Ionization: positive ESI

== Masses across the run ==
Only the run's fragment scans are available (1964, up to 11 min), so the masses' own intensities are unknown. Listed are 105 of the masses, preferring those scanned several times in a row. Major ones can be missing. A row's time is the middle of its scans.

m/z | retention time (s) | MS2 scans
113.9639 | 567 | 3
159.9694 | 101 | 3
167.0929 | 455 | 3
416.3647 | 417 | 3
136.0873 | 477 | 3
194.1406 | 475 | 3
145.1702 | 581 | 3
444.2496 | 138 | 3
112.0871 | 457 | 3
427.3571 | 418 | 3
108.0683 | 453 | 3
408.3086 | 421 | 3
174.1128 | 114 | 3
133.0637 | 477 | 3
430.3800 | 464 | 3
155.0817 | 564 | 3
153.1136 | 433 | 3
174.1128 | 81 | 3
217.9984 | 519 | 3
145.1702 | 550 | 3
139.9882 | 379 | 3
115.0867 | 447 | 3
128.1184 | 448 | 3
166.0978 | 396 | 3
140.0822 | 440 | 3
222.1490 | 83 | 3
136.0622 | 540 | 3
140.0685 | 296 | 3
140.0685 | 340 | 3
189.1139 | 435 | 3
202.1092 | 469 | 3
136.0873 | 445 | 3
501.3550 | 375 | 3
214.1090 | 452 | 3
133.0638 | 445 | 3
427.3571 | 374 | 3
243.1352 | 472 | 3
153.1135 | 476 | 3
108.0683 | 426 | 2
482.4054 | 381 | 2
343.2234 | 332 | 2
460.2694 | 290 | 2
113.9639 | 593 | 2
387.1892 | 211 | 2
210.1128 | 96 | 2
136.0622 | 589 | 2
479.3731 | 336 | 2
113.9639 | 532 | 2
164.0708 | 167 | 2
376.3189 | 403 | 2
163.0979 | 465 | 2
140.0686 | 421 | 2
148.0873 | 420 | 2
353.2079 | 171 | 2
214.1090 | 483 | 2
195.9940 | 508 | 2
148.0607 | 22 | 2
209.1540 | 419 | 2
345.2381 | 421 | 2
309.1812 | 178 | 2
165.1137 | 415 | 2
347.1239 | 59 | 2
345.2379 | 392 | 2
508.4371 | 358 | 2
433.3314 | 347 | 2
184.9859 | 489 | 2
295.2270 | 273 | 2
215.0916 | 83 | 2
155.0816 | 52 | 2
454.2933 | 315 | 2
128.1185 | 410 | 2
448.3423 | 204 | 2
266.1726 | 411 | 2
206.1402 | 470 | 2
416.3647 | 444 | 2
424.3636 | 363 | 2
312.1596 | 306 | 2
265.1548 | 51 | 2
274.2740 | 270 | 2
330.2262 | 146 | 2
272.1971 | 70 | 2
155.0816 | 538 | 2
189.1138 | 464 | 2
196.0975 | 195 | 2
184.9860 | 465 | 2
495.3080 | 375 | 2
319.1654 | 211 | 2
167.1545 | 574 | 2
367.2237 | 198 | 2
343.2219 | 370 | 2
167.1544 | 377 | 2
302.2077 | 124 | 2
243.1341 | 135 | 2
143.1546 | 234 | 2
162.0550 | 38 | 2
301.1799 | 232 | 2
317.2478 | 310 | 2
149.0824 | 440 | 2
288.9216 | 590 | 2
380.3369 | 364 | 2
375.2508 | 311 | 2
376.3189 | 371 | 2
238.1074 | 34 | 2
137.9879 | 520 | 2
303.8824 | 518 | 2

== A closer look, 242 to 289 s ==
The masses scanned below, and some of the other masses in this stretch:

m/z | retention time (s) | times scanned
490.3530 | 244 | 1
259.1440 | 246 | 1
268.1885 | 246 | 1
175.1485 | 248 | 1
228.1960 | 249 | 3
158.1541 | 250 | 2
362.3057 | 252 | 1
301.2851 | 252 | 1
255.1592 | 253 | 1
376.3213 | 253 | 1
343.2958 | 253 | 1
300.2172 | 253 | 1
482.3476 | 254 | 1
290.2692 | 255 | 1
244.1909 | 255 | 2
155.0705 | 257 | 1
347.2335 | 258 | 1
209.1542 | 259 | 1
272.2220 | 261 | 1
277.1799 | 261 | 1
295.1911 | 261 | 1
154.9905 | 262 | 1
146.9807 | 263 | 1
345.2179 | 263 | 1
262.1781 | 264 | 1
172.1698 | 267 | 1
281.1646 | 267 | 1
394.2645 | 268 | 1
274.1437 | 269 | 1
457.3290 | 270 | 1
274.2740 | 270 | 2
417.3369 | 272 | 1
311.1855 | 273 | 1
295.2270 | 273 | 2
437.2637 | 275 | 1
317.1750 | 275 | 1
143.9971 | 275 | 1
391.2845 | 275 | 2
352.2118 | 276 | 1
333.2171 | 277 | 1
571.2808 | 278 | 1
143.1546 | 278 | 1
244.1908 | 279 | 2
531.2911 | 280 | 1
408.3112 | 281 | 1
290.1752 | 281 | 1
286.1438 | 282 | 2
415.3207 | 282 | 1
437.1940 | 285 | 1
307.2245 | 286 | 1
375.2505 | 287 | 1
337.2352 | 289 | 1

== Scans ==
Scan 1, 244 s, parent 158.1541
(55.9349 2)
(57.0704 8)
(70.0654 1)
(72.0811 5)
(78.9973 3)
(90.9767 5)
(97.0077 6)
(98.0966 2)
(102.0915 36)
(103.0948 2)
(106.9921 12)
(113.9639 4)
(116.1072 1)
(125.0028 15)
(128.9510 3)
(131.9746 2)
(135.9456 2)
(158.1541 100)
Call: Composition C9H20NO+; not identified further.

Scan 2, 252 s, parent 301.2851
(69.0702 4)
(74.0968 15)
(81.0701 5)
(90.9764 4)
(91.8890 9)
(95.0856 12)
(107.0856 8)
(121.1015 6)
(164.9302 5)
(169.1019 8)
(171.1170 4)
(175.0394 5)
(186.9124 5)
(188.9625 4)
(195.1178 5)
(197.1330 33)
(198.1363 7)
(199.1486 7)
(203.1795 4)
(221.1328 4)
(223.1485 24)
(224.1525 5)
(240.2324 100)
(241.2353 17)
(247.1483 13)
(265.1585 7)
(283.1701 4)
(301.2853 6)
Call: Likely formula C17H36N2O2 ([M+H]+, ion C17H37N2O2+).
Chance of each structure: lauramidopropyl dimethylamine oxide, CCCCCCCCCCCC(=O)NCCC[N+](C)(C)[O-] as [M+H]+ 0.38; 3-(dodecanoylamino)propyl-hydroxy-dimethylazanium, CCCCCCCCCCCC(=O)NCCC[N+](C)(C)O as [M]+ 0.05; N-[3-(2-aminoethoxy)propyl]dodecanamide, CCCCCCCCCCCC(=O)NCCCOCCN as [M+H]+ 0.04; N-[3-(2-hydroxyethylamino)propyl]dodecanamide, CCCCCCCCCCCC(=O)NCCCNCCO as [M+H]+ 0.04; none of these 0.49

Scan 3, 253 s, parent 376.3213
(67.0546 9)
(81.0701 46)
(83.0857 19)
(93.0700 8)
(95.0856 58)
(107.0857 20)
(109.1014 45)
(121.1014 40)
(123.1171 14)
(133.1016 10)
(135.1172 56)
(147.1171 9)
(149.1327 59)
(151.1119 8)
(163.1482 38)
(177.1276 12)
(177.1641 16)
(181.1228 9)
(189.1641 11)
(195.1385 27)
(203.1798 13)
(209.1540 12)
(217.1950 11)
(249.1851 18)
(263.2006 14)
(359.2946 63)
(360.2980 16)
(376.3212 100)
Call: Composition C24H42NO2+; not identified further.

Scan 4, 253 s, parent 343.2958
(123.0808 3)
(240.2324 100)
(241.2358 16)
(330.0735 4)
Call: Composition C19H39N2O3+; not identified further.

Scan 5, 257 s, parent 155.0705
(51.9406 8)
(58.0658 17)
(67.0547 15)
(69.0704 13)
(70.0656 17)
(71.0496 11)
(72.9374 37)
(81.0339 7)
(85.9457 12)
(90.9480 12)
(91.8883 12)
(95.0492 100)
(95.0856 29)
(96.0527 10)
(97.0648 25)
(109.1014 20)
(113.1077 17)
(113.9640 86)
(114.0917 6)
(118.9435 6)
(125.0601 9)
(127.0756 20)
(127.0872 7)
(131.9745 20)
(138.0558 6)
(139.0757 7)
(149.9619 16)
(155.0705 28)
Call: Neutral losses: CO to 127.0756, C2H4O2 to 95.0492, C3H2O3 to 69.0704. Fragments with one fitting formula: 127.0756 C7H11O2+, 97.0648 C6H9O+, 95.0856 C7H11+, 95.0492 C6H7O+, 67.0547 C5H7+. Formula: undetermined. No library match.

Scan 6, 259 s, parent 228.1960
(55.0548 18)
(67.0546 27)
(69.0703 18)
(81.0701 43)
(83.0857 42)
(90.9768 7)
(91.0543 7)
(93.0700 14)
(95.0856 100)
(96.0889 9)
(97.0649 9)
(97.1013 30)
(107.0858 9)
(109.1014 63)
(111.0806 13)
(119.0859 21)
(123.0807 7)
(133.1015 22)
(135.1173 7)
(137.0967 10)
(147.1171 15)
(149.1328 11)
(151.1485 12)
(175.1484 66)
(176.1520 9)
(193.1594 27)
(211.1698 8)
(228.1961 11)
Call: Composition C13H26NO2+; not identified further.

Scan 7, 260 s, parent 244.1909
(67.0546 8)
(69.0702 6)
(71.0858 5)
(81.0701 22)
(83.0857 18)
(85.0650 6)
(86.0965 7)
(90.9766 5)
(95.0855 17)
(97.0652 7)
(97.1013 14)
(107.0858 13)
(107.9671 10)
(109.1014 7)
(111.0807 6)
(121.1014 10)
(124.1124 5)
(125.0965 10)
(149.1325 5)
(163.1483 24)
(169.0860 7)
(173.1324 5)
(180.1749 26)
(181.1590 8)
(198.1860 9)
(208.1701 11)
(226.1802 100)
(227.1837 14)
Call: Assigned product ions: 226.1802 C13H24NO2+, 180.1749 C12H22N+, 163.1483 C12H19+, 95.0855 C7H11+, 83.0857 C6H11+, 81.0701 C6H9+. Likely formula C13H25NO3 ([M+H]+, ion C13H26NO3+).
Chance of each structure for C13H25NO3 [M+H]+: 13-amino-13-oxotridecanoic acid, NC(=O)CCCCCCCCCCCC(=O)O (in silico) 0.21; none of these 0.79

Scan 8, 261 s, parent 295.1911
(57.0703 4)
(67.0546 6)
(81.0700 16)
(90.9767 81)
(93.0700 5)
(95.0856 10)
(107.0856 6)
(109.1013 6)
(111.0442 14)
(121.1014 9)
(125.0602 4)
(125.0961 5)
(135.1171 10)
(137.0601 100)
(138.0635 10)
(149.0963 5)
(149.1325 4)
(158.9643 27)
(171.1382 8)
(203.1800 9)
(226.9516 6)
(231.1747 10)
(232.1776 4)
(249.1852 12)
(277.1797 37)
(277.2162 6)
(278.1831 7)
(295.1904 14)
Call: Neutral losses: H2O to 277.1797, CH2O2 to 249.1852, CH2O2 + H2O to 231.1747. Assigned product ions: 277.1797 C17H25O3+, 137.0601 C8H9O2+, 81.0700 C6H9+. Tentatively 6-Gingerol, CCCCCC(O)CC(=O)CCc1ccc(O)c(OC)c1 or a related isomer (C17H26O4, [M+H]+).
Chance of each structure for C17H26O4 [M+H]+: 6-Gingerol, CCCCCC(O)CC(=O)CCc1ccc(O)c(OC)c1 0.18; Nordihydrocapsiate, COc1cc(COC(=O)CCCCCC(C)C)ccc1O 0.04; none of these 0.78

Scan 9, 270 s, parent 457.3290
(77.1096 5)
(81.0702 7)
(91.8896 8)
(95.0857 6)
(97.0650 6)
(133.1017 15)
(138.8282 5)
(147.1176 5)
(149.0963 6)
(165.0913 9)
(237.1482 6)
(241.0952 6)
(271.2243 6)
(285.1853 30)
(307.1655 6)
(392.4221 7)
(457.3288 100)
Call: Composition C27H46NaO4+; not identified further. This ion alone may not settle the call.

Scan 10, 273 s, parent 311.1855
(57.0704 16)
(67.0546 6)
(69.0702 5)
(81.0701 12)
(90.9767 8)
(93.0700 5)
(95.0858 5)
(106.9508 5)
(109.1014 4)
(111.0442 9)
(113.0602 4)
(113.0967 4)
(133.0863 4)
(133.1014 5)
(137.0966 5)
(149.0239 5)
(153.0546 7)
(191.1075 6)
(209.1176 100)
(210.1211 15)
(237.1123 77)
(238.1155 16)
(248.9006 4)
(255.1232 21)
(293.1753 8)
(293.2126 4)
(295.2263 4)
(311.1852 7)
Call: Best ion formula, uncertain: C17H27O5+.

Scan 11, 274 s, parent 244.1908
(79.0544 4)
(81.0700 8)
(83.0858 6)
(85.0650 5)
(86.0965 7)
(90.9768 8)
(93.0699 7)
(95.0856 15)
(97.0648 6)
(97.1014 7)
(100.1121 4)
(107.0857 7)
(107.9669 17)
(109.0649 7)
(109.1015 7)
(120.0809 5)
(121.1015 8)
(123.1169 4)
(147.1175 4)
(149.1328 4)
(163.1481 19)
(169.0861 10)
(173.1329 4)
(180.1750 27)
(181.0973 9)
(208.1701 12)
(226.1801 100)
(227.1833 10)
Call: Likely formula C13H25NO3 ([M+H]+, ion C13H26NO3+).
Chance of each structure for C13H25NO3 [M+H]+: 13-amino-13-oxotridecanoic acid, NC(=O)CCCCCCCCCCCC(=O)O (in silico) 0.21; none of these 0.79

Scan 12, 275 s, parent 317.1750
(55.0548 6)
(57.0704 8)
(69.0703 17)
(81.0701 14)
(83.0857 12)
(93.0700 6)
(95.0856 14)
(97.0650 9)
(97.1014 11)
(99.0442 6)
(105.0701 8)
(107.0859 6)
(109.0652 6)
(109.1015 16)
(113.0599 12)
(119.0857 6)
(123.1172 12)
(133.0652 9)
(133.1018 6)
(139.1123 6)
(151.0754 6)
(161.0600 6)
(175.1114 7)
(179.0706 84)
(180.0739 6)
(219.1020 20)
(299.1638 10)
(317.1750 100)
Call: Peaks explained: 219.1020 C13H15O3+, 179.0706 C10H11O3+, 109.1015 C8H13+, 69.0703 C5H9+. Composition C19H25O4+; not identified further.

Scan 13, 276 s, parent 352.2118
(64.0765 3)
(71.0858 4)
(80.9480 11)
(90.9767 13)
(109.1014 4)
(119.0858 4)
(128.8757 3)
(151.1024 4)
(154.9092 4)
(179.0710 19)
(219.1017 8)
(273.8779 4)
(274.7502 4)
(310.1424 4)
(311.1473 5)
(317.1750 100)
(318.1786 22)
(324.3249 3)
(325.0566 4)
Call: Neutral losses: H2O + NH3 to 317.1750. Best ion formula, uncertain: C19H30NO5+. This ion alone may not settle the call.

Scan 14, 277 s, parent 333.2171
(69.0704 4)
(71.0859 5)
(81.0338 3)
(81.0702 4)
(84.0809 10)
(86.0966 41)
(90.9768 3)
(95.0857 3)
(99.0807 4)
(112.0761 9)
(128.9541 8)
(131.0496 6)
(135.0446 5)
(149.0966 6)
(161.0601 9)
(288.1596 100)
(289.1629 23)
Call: Neutral losses: C2H7N to 288.1596. Best ion formula, uncertain: C19H29N2O3+. This ion alone may not settle the call.

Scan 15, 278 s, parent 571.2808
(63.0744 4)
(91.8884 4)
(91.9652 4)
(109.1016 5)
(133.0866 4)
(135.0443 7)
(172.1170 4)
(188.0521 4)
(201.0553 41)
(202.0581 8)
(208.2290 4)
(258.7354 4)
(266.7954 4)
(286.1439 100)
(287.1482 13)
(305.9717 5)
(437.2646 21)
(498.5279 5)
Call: Assigned product ions: 286.1439 C17H20NO3+, 201.0553 C12H9O3+. Composition C34H39N2O6+; not identified further.

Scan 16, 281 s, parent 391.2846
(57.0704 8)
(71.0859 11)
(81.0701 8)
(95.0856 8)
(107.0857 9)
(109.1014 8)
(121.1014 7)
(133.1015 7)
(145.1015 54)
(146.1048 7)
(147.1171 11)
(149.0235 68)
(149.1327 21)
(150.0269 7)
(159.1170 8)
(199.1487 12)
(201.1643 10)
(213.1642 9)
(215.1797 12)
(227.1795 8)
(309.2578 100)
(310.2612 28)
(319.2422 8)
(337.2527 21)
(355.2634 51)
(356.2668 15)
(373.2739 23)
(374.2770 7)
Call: [M+H]+, C24H38O4, O=C1CC2C(CCC3CC(O)CCC32C)C2CCC(C(C)CCC(=O)O)C12C, 12-Ketolithocholic acid [level 2]

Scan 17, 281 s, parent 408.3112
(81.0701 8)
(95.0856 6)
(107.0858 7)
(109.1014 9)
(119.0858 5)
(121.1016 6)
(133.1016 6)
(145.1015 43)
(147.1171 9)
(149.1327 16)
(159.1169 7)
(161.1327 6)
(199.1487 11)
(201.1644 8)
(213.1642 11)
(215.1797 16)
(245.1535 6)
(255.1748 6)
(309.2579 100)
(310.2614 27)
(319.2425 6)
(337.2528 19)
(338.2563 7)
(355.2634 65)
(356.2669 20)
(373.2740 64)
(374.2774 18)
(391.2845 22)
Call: Formula C24H38O4, ion [M+NH4]+. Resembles 12-Ketolithocholic acid (CC(CCC(=O)O)C1CCC2C3CCC4CC(O)CCC4(C)C3CC(=O)C12C) but not peak for peak; possibly an isomer.

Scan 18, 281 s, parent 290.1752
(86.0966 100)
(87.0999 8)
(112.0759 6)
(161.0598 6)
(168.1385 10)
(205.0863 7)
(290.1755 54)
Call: Fragment formulas: 168.1385 C10H18NO+, 86.0966 C5H12N+. Tetrahydropiperine, C17H23NO3, [M+H]+, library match (level 2). SMILES O=C(CCCCc1ccc2c(c1)OCO2)N1CCCCC1

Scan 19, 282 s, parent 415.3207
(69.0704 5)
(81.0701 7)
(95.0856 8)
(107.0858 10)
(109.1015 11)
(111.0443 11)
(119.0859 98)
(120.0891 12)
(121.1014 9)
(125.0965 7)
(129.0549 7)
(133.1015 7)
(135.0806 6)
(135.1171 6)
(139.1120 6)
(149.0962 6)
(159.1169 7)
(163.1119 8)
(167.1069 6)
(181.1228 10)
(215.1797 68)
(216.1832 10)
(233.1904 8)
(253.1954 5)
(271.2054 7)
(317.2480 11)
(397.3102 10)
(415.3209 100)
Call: Composition C27H43O3+; not identified further.

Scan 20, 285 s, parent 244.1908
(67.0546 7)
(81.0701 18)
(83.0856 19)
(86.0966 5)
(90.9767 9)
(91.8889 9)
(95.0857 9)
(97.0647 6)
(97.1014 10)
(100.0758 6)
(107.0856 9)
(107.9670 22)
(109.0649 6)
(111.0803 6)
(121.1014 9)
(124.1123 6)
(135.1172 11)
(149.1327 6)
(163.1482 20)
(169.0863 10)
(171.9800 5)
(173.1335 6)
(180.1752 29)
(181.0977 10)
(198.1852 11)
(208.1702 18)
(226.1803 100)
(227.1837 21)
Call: Likely formula C13H25NO3 ([M+H]+, ion C13H26NO3+).
Chance of each structure for C13H25NO3 [M+H]+: 13-amino-13-oxotridecanoic acid, NC(=O)CCCCCCCCCCCC(=O)O (in silico) 0.13; N-Undecanoylglycine, CCCCCCCCCCC(=O)NCC(=O)O 0.05; none of these 0.82

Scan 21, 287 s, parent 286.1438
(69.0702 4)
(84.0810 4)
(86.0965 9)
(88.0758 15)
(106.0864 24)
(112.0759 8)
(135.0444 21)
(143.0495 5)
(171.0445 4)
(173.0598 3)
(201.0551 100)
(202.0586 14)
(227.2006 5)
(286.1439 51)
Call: Formula C17H19NO3, ion [M+H]+. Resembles Piperine (O=C(C=CC=Cc1ccc2c(c1)OCO2)N1CCCCC1) but not peak for peak; possibly an isomer.

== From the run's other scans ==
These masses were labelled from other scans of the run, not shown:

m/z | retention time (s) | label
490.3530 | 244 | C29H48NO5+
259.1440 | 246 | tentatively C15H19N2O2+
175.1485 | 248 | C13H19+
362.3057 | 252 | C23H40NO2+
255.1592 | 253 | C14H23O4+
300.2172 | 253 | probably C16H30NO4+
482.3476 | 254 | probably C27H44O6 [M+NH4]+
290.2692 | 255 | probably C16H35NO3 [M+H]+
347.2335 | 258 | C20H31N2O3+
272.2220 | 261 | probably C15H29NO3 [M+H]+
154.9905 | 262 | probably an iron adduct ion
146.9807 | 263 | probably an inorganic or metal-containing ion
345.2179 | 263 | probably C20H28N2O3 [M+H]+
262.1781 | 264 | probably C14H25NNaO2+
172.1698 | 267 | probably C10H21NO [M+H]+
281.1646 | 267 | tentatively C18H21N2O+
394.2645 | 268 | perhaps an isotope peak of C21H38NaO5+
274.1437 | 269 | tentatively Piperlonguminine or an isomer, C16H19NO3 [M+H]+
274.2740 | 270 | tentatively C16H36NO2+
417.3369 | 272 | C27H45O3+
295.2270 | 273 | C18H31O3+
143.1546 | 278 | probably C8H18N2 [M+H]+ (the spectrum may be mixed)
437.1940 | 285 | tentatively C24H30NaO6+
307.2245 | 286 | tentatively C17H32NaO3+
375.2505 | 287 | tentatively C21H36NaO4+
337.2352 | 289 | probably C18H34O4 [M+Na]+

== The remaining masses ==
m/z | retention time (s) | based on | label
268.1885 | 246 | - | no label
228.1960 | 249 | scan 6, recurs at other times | C13H26NO2+ (perhaps background, or a peak's tail)
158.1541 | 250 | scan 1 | C9H20NO+
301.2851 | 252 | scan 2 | probably C17H36N2O2 [M+H]+
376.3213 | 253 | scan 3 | C24H42NO2+
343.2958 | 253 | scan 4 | C19H39N2O3+
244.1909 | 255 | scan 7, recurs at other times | probably C13H25NO3 [M+H]+ (perhaps background, or a peak's tail)
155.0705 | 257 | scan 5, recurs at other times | no label (perhaps background, or a peak's tail)
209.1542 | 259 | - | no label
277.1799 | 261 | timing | probably [M+H-H2O]+ of the molecule that gives 295.1911 (tentatively 6-Gingerol or an isomer)
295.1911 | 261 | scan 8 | tentatively 6-Gingerol or an isomer, C17H26O4 [M+H]+
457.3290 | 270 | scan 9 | probably C27H46NaO4+
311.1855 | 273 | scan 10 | tentatively C17H27O5+
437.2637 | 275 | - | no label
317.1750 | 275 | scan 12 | C19H25O4+
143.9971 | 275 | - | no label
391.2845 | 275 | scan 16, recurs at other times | putatively 12-Ketolithocholic acid, C24H38O4 [M+H]+ (perhaps background, or a peak's tail)
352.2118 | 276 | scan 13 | tentatively C19H30NO5+
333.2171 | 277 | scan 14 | tentatively C19H29N2O3+
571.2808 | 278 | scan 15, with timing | probably [2M+H]+ of the molecule that gives 286.1438 (tentatively Piperine or an isomer)
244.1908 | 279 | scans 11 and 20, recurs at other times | probably C13H25NO3 [M+H]+ (perhaps background, or a peak's tail)
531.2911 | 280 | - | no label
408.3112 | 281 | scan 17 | tentatively 12-Ketolithocholic acid or an isomer, C24H38O4 [M+NH4]+
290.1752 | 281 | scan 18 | putatively Tetrahydropiperine, C17H23NO3 [M+H]+
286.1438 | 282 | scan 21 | tentatively Piperine or an isomer, C17H19NO3 [M+H]+
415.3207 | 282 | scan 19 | C27H43O3+

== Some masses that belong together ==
- At 261 s, 2 masses probably come from one molecule, tentatively 6-Gingerol or an isomer (C17H26O4): 295.1911 [M+H]+ and 277.1799 [M+H-H2O]+.
- At 282 s, 2 masses probably come from one molecule, tentatively Piperine or an isomer (C17H19NO3): 286.1438 [M+H]+ and 571.2808 [2M+H]+.